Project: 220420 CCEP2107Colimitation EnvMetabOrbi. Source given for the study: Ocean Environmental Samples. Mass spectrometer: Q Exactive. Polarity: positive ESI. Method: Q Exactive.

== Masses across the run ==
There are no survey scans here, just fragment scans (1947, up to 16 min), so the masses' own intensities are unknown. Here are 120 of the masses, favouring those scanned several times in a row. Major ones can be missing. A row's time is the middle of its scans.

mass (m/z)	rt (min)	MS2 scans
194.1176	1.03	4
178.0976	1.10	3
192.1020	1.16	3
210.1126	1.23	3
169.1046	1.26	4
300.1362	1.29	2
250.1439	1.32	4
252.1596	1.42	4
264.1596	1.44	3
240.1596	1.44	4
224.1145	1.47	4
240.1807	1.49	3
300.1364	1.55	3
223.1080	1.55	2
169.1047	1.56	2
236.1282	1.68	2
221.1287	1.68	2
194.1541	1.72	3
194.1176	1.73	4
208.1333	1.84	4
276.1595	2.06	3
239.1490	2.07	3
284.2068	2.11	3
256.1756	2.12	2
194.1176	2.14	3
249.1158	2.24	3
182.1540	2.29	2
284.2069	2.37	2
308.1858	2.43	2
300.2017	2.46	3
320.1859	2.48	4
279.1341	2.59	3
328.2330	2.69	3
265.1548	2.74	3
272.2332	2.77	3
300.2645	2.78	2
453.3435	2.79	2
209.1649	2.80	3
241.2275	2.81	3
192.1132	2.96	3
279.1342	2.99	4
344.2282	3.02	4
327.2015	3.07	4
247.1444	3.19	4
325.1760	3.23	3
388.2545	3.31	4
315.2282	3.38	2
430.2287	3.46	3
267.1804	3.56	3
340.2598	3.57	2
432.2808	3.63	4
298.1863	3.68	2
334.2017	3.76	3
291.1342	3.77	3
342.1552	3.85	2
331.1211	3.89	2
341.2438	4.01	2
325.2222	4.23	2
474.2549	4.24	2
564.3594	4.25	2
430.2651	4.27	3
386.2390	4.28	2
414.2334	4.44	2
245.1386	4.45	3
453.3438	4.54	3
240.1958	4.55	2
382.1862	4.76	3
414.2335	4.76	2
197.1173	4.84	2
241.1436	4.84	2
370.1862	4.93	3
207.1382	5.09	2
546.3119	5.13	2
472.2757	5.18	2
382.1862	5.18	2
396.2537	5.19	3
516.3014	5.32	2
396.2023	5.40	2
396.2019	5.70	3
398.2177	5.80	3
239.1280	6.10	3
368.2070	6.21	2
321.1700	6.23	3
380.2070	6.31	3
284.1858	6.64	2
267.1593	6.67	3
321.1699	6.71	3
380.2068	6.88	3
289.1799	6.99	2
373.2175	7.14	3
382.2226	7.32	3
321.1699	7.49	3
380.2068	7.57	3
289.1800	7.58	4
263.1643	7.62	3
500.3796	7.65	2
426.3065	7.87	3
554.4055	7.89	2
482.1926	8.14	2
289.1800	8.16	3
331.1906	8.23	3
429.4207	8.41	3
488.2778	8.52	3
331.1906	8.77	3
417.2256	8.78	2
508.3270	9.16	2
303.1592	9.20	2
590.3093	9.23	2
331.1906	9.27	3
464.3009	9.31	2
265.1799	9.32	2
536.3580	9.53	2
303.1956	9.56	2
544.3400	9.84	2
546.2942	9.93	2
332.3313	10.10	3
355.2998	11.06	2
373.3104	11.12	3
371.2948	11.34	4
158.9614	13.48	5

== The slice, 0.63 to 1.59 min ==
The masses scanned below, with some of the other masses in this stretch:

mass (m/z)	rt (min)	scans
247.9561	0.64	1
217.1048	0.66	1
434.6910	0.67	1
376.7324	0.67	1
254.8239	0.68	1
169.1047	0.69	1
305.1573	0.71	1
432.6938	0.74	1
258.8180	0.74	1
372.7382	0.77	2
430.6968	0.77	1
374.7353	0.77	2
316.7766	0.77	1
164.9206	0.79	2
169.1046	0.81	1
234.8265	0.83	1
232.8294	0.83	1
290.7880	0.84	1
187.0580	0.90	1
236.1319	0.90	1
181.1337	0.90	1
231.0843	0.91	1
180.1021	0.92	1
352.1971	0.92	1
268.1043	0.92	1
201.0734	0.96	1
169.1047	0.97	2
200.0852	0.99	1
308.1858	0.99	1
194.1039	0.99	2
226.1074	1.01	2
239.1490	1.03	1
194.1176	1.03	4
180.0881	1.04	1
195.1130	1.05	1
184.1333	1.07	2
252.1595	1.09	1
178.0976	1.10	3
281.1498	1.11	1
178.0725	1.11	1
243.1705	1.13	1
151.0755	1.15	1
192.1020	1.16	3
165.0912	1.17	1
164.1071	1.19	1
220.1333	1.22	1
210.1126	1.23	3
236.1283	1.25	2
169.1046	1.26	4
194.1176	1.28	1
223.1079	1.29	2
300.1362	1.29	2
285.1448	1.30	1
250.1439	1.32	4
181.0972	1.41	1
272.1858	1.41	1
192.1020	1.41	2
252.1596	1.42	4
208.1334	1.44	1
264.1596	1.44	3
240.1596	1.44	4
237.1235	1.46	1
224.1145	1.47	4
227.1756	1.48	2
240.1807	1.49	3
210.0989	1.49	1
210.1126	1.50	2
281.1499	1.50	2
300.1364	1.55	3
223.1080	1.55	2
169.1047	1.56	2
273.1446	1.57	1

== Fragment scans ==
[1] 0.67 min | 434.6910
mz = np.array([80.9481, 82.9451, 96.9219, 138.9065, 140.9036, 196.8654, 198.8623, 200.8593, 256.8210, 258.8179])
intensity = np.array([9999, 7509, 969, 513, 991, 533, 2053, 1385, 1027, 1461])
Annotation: Reads as inorganic or metal-containing ion.

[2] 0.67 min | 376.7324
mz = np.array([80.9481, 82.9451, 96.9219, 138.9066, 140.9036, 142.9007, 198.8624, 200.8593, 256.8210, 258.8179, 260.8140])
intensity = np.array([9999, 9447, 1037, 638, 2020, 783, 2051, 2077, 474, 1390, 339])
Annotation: Reads as inorganic or metal-containing ion.

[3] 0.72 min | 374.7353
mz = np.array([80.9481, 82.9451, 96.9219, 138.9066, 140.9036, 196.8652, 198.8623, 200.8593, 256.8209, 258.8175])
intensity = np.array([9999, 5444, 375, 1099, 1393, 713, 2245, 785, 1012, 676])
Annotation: Reads as inorganic or metal-containing ion.

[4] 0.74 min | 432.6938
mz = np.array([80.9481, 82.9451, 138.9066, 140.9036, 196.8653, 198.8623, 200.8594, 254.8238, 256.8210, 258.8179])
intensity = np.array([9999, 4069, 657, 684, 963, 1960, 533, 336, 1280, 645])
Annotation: Reads as inorganic or metal-containing ion.

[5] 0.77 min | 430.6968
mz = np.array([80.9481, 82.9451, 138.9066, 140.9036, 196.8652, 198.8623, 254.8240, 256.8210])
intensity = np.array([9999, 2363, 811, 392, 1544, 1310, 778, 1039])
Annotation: Reads as inorganic or metal-containing ion.

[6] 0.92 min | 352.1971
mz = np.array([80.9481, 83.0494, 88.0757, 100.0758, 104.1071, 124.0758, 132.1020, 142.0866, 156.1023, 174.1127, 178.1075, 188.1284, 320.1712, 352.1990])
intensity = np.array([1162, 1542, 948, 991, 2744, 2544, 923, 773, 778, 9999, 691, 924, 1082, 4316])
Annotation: The ion is C15H30NO8+. Likely class: Organooxygen compounds.
Peak assignments:
- 83.0494 C5H7O+
- 88.0757 C4H10NO+
- 100.0758 C5H10NO+
- 104.1071 C5H14NO+
- 124.0758 C7H10NO+
- 132.1020 C6H14NO2+
- 142.0866 C7H12NO2+
- 156.1023 C8H14NO2+
- 174.1127 C8H16NO3+
- 178.1075 C7H16NO4+
- 188.1284 C9H18NO3+
- 320.1712 C14H26NO7+
- 352.1990 C15H30NO8+ (precursor)

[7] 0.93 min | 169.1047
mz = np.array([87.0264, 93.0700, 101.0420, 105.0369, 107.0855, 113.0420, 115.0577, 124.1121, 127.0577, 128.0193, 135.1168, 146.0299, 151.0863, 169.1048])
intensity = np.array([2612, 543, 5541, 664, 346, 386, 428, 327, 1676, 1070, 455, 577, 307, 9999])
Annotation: The ion is C10H17S+.
Peak assignments:
- 87.0264 C4H7S+
- 93.0700 C7H9+
- 101.0420 C5H9S+
- 107.0855 C8H11+
- 113.0420 C6H9S+
- 115.0577 C6H11S+
- 127.0577 C7H11S+
- 135.1168 C10H15+
- 169.1048 C10H17S+ (precursor)

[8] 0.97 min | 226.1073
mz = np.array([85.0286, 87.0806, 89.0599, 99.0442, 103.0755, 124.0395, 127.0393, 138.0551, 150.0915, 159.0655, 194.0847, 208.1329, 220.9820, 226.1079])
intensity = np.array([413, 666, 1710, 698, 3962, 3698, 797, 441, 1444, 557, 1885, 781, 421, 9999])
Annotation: The ion is C11H16NO4+.
Peak assignments:
- 85.0286 C4H5O2+
- 87.0806 C5H11O+
- 89.0599 C4H9O2+
- 99.0442 C5H7O2+
- 103.0755 C5H11O2+
- 124.0395 C6H6NO2+
- 127.0393 C6H7O3+
- 138.0551 C7H8NO2+
- 150.0915 C9H12NO+
- 159.0655 C7H11O4+
- 226.1079 C11H16NO4+ (precursor)

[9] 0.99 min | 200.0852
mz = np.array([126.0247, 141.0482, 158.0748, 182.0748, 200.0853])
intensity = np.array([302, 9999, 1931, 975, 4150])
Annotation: Likely formula C8H13N3OS ([M+H]+, ion C8H14N3OS+).
Peak assignments:
- 141.0482 C6H9N2S+
- 158.0748 C6H12N3S+
- 182.0748 C8H12N3S+
- 200.0853 C8H14N3OS+ (precursor)
Structure candidates for C8H13N3OS [M+H]+, most likely first:
- N-[2-(2-methylsulfanyl-1H-imidazol-5-yl)ethyl]acetamide, CSc1ncc(CCNC(C)=O)[nH]1 0.10
- none of these 0.90

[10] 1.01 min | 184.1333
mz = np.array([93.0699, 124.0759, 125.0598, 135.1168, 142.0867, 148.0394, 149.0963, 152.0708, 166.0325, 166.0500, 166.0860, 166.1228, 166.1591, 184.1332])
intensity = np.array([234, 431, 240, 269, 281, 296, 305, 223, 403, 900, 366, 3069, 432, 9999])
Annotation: Likely formula C10H17NO2 ([M+H]+, ion C10H18NO2+).
Peak assignments:
- 93.0699 C7H9+
- 124.0759 C7H10NO+
- 125.0598 C7H9O2+
- 142.0867 C7H12NO2+
- 149.0963 C10H13O+
- 166.1228 C10H16NO+
- 184.1332 C10H18NO2+ (precursor)

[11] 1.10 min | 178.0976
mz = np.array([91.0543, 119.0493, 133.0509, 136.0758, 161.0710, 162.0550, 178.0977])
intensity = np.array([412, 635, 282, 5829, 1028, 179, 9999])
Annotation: The ion is C9H12N3O+.
Peak assignments:
- 91.0543 C7H7+
- 119.0493 C8H7O+
- 136.0758 C8H10NO+
- 161.0710 C9H9N2O+
- 178.0977 C9H12N3O+ (precursor)

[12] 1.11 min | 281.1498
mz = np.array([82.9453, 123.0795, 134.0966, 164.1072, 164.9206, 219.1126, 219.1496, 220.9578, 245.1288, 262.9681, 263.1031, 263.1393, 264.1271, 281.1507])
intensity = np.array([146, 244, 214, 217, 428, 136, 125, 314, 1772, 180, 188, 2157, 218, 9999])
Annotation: The ion is C14H21N2O4+.
Peak assignments:
- 134.0966 C9H12N+
- 164.1072 C10H14NO+
- 219.1126 C12H15N2O2+
- 219.1496 C13H19N2O+
- 245.1288 C14H17N2O2+
- 263.1393 C14H19N2O3+
- 281.1507 C14H21N2O4+ (precursor)

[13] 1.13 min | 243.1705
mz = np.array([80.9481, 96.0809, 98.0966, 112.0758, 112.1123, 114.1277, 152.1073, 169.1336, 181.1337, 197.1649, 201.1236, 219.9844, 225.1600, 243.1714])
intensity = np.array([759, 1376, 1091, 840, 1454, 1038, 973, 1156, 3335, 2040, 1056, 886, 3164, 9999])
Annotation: The ion is C12H23N2O3+.
Peak assignments:
- 96.0809 C6H10N+
- 98.0966 C6H12N+
- 112.0758 C6H10NO+
- 112.1123 C7H14N+
- 114.1277 C7H16N+
- 152.1073 C9H14NO+
- 169.1336 C9H17N2O+
- 181.1337 C10H17N2O+
- 197.1649 C11H21N2O+
- 201.1236 C9H17N2O3+
- 225.1600 C12H21N2O2+
- 243.1714 C12H23N2O3+ (precursor)

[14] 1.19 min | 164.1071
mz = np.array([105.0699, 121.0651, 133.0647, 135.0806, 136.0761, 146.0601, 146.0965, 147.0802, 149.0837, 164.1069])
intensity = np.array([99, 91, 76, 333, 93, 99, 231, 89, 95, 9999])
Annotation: Likely formula C10H13NO ([M+H]+, ion C10H14NO+).
Peak assignments:
- 105.0699 C8H9+
- 121.0651 C8H9O+
- 133.0647 C9H9O+
- 135.0806 C9H11O+
- 136.0761 C8H10NO+
- 146.0965 C10H12N+
- 147.0802 C10H11O+
- 149.0837 C9H11NO+•
- 164.1069 C10H14NO+ (precursor)

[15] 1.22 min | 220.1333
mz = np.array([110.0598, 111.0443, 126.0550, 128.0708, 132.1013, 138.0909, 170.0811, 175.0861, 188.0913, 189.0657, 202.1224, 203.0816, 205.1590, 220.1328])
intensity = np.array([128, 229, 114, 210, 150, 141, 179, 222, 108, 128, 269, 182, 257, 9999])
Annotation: The ion is C13H18NO2+.
Peak assignments:
- 110.0598 C6H8NO+
- 111.0443 C6H7O2+
- 126.0550 C6H8NO2+
- 128.0708 C6H10NO2+
- 132.1013 C6H14NO2+
- 138.0909 C8H12NO+
- 202.1224 C13H16NO+
- 220.1328 C13H18NO2+ (precursor)

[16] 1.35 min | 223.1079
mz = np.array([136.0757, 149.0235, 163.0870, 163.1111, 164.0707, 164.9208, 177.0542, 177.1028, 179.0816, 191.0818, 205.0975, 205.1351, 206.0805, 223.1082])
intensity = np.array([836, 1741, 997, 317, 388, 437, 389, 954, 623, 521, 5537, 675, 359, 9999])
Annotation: The ion is C11H15N2O3+.
Peak assignments:
- 136.0757 C8H10NO+
- 149.0235 C8H5O3+
- 163.0870 C9H11N2O+
- 164.0707 C9H10NO2+
- 177.0542 C10H9O3+
- 177.1028 C10H13N2O+
- 179.0816 C9H11N2O2+
- 191.0818 C10H11N2O2+
- 205.0975 C11H13N2O2+
- 206.0805 C11H12NO3+
- 223.1082 C11H15N2O3+ (precursor)

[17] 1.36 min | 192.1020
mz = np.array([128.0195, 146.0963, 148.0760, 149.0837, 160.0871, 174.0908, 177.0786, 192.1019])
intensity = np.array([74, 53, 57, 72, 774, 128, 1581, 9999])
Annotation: The ion is C11H14NO2+.
Peak assignments:
- 174.0908 C11H12NO+
- 177.0786 C10H11NO2+•
- 192.1019 C11H14NO2+ (precursor)

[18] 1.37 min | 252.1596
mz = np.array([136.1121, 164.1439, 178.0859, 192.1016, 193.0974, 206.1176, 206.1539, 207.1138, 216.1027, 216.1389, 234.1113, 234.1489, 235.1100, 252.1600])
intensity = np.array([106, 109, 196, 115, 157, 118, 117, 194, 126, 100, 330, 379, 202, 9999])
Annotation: The ion is C14H22NO3+.
Peak assignments:
- 136.1121 C9H14N+
- 164.1439 C11H18N+
- 178.0859 C10H12NO2+
- 192.1016 C11H14NO2+
- 206.1176 C12H16NO2+
- 206.1539 C13H20NO+
- 216.1389 C14H18NO+
- 234.1489 C14H20NO2+
- 252.1600 C14H22NO3+ (precursor)

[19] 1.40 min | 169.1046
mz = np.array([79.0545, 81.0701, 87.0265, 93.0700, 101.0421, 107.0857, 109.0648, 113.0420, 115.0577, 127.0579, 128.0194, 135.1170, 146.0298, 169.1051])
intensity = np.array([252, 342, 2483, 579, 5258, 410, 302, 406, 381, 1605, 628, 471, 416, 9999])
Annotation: The ion is C10H17S+.
Peak assignments:
- 79.0545 C6H7+
- 81.0701 C6H9+
- 87.0265 C4H7S+
- 93.0700 C7H9+
- 101.0421 C5H9S+
- 107.0857 C8H11+
- 113.0420 C6H9S+
- 115.0577 C6H11S+
- 127.0579 C7H11S+
- 135.1170 C10H15+
- 169.1051 C10H17S+ (precursor)

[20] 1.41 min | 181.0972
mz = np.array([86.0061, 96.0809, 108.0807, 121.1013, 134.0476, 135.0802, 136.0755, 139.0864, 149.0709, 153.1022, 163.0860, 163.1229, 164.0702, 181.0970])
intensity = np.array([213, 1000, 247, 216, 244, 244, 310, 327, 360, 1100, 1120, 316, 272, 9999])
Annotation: The ion is C9H13N2O2+.
Peak assignments:
- 96.0809 C6H10N+
- 108.0807 C7H10N+
- 134.0476 C7H6N2O+•
- 136.0755 C8H10NO+
- 139.0864 C7H11N2O+
- 149.0709 C8H9N2O+
- 153.1022 C8H13N2O+
- 163.0860 C9H11N2O+
- 164.0702 C9H10NO2+
- 181.0970 C9H13N2O2+ (precursor)

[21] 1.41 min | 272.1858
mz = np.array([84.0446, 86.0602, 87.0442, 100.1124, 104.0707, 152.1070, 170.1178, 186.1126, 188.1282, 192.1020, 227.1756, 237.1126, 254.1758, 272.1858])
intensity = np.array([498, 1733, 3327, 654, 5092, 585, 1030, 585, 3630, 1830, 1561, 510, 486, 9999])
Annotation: Likely formula C14H25NO4 ([M+H]+, ion C14H26NO4+).
Peak assignments:
- 84.0446 C4H6NO+
- 86.0602 C4H8NO+
- 87.0442 C4H7O2+
- 100.1124 C6H14N+
- 104.0707 C4H10NO2+
- 152.1070 C9H14NO+
- 170.1178 C9H16NO2+
- 186.1126 C9H16NO3+
- 188.1282 C9H18NO3+
- 192.1020 C11H14NO2+
- 254.1758 C14H24NO3+
- 272.1858 C14H26NO4+ (precursor)

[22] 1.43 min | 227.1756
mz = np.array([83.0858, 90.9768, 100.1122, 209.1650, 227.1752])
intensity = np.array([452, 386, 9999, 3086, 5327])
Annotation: The ion is C12H23N2O2+.
Peak assignments:
- 83.0858 C6H11+
- 100.1122 C6H14N+
- 209.1650 C12H21N2O+
- 227.1752 C12H23N2O2+ (precursor)

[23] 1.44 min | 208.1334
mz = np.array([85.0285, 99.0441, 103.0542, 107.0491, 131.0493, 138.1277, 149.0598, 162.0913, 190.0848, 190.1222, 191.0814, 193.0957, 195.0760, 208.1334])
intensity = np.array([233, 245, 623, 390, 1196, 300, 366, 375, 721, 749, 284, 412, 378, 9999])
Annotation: The ion is C12H18NO2+.
Peak assignments:
- 85.0285 C4H5O2+
- 99.0441 C5H7O2+
- 103.0542 C8H7+
- 107.0491 C7H7O+
- 131.0493 C9H7O+
- 138.1277 C9H16N+
- 149.0598 C9H9O2+
- 162.0913 C10H12NO+
- 190.1222 C12H16NO+
- 208.1334 C12H18NO2+ (precursor)

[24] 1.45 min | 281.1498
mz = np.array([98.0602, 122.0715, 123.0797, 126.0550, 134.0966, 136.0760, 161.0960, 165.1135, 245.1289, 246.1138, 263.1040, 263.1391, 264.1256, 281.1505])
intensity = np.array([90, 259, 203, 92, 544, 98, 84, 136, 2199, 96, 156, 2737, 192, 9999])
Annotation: The ion is C14H21N2O4+.
Peak assignments:
- 123.0797 C8H11O+
- 134.0966 C9H12N+
- 245.1289 C14H17N2O2+
- 263.1391 C14H19N2O3+
- 281.1505 C14H21N2O4+ (precursor)

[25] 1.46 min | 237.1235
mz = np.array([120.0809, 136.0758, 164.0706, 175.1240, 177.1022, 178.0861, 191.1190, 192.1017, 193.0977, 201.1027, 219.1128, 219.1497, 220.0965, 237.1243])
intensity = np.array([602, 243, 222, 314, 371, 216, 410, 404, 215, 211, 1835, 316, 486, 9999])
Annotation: The ion is C12H17N2O3+.
Peak assignments:
- 120.0809 C8H10N+
- 136.0758 C8H10NO+
- 164.0706 C9H10NO2+
- 175.1240 C11H15N2+
- 177.1022 C10H13N2O+
- 178.0861 C10H12NO2+
- 191.1190 C11H15N2O+
- 192.1017 C11H14NO2+
- 193.0977 C10H13N2O2+
- 201.1027 C12H13N2O+
- 219.1128 C12H15N2O2+
- 220.0965 C12H14NO3+
- 237.1243 C12H17N2O3+ (precursor)

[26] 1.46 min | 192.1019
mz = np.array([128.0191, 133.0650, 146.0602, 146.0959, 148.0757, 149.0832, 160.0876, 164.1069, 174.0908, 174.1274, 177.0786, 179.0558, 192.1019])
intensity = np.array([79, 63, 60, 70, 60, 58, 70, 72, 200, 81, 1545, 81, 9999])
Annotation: The ion is C11H14NO2+.
Peak assignments:
- 133.0650 C9H9O+
- 146.0959 C10H12N+
- 164.1069 C10H14NO+
- 174.0908 C11H12NO+
- 177.0786 C10H11NO2+•
- 192.1019 C11H14NO2+ (precursor)

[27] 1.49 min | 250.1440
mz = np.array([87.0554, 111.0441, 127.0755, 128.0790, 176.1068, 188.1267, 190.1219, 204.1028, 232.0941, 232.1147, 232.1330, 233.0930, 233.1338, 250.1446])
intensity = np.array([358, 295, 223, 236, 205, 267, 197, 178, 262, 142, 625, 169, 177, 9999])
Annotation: The ion is C14H20NO3+.
Peak assignments:
- 111.0441 C6H7O2+
- 127.0755 C7H11O2+
- 176.1068 C11H14NO+
- 190.1219 C12H16NO+
- 204.1028 C12H14NO2+
- 232.1330 C14H18NO2+
- 250.1446 C14H20NO3+ (precursor)

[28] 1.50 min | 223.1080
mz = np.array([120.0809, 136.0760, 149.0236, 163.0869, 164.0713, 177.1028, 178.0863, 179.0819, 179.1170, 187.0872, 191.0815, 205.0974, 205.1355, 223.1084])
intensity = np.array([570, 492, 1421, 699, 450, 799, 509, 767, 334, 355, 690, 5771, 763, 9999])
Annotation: The ion is C11H15N2O3+.
Peak assignments:
- 120.0809 C8H10N+
- 136.0760 C8H10NO+
- 149.0236 C8H5O3+
- 163.0869 C9H11N2O+
- 164.0713 C9H10NO2+
- 177.1028 C10H13N2O+
- 178.0863 C10H12NO2+
- 179.0819 C9H11N2O2+
- 187.0872 C11H11N2O+
- 191.0815 C10H11N2O2+
- 205.0974 C11H13N2O2+
- 223.1084 C11H15N2O3+ (precursor)

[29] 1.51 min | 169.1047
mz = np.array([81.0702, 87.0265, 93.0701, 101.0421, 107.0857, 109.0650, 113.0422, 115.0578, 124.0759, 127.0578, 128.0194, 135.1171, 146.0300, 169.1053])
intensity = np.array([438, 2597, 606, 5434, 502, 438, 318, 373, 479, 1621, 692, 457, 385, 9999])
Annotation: The ion is C10H17S+.
Peak assignments:
- 81.0702 C6H9+
- 87.0265 C4H7S+
- 93.0701 C7H9+
- 101.0421 C5H9S+
- 107.0857 C8H11+
- 113.0422 C6H9S+
- 115.0578 C6H11S+
- 127.0578 C7H11S+
- 135.1171 C10H15+
- 169.1053 C10H17S+ (precursor)

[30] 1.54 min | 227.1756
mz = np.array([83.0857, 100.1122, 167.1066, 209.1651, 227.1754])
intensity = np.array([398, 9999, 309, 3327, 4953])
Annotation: The ion is C12H23N2O2+.
Peak assignments:
- 100.1122 C6H14N+
- 209.1651 C12H21N2O+
- 227.1754 C12H23N2O2+ (precursor)

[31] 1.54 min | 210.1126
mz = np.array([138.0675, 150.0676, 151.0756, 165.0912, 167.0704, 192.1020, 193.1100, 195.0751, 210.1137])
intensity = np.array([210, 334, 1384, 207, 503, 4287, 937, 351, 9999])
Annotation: Likely formula C11H15NO3 ([M+H]+, ion C11H16NO3+).
Peak assignments:
- 151.0756 C9H11O2+
- 165.0912 C10H13O2+
- 167.0704 C9H11O3+
- 192.1020 C11H14NO2+
- 193.1100 C11H15NO2+•
- 210.1137 C11H16NO3+ (precursor)

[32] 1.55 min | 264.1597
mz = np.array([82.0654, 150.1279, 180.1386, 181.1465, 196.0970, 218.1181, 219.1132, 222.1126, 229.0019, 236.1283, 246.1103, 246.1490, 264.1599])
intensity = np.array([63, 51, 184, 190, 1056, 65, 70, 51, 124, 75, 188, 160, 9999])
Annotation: The ion is C15H22NO3+.
Peak assignments:
- 82.0654 C5H8N+
- 150.1279 C10H16N+
- 180.1386 C11H18NO+
- 196.0970 C10H14NO3+
- 218.1181 C13H16NO2+
- 222.1126 C12H16NO3+
- 236.1283 C13H18NO3+
- 246.1490 C15H20NO2+
- 264.1599 C15H22NO3+ (precursor)

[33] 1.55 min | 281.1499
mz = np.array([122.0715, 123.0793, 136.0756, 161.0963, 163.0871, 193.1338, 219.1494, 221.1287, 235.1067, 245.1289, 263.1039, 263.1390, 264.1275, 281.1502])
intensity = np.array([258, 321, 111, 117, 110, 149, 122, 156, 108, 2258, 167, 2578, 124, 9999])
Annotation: The ion is C14H21N2O4+.
Peak assignments:
- 136.0756 C8H10NO+
- 161.0963 C11H13O+
- 163.0871 C9H11N2O+
- 193.1338 C11H17N2O+
- 219.1494 C13H19N2O+
- 221.1287 C12H17N2O2+
- 245.1289 C14H17N2O2+
- 263.1390 C14H19N2O3+
- 281.1502 C14H21N2O4+ (precursor)
Structure candidates for C14H20N2O4 [M+H]+, most likely first:
- NCCCC(NC(Cc1ccccc1)C(=O)O)C(=O)O 0.15
- 2,5-bis(propylamino)terephthalic acid, CCCNc1cc(C(=O)O)c(NCCC)cc1C(=O)O 0.09
- none of these 0.76

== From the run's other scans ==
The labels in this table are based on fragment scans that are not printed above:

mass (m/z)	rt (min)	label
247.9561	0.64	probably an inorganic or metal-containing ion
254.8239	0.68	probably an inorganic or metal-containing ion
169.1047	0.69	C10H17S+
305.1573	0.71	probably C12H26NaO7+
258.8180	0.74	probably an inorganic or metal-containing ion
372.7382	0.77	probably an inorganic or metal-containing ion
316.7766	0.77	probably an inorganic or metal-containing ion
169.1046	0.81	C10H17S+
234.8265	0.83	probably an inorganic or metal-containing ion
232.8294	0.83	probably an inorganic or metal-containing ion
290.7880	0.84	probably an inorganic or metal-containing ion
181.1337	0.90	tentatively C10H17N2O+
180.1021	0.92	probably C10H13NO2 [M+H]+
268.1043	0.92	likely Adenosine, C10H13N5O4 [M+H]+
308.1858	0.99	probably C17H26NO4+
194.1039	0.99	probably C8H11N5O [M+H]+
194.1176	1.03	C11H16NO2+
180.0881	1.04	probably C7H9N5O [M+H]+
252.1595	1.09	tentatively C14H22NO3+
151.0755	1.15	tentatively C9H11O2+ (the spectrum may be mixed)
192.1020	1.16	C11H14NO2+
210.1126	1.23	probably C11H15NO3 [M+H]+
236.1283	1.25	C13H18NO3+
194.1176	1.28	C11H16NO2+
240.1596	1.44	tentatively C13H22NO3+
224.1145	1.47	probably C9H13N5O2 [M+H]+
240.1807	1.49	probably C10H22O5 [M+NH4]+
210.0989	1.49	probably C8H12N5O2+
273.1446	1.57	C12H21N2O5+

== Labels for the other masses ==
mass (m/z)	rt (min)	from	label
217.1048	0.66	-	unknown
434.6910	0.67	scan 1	probably an inorganic or metal-containing ion
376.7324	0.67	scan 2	probably an inorganic or metal-containing ion
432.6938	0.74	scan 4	probably an inorganic or metal-containing ion
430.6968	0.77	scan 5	probably an inorganic or metal-containing ion
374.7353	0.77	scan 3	probably an inorganic or metal-containing ion
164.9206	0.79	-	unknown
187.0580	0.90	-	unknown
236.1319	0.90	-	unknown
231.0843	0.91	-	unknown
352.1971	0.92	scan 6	C15H30NO8+
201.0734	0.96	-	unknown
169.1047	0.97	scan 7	C10H17S+
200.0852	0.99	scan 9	probably C8H13N3OS [M+H]+
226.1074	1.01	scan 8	C11H16NO4+
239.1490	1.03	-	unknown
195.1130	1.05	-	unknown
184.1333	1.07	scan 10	probably C10H17NO2 [M+H]+
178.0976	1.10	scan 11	C9H12N3O+
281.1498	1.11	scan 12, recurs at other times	C14H21N2O4+ (perhaps background, or a peak's tail)
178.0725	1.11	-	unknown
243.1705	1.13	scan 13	C12H23N2O3+
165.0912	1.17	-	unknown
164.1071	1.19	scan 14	probably C10H13NO [M+H]+
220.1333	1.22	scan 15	C13H18NO2+
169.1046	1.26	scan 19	C10H17S+
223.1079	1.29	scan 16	C11H15N2O3+
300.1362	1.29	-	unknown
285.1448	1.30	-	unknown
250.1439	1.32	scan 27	C14H20NO3+
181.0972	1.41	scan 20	C9H13N2O2+
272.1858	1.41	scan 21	probably C14H25NO4 [M+H]+
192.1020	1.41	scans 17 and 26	C11H14NO2+
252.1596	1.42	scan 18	C14H22NO3+
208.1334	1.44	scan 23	C12H18NO2+
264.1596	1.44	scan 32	C15H22NO3+
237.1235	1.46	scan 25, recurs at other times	C12H17N2O3+ (perhaps background, or a peak's tail)
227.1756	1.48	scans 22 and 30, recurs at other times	C12H23N2O2+ (perhaps background, or a peak's tail)
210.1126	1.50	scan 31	probably C11H15NO3 [M+H]+
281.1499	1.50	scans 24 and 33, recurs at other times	C14H21N2O4+ (perhaps background, or a peak's tail)
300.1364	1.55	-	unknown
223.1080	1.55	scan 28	C11H15N2O3+
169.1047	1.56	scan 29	C10H17S+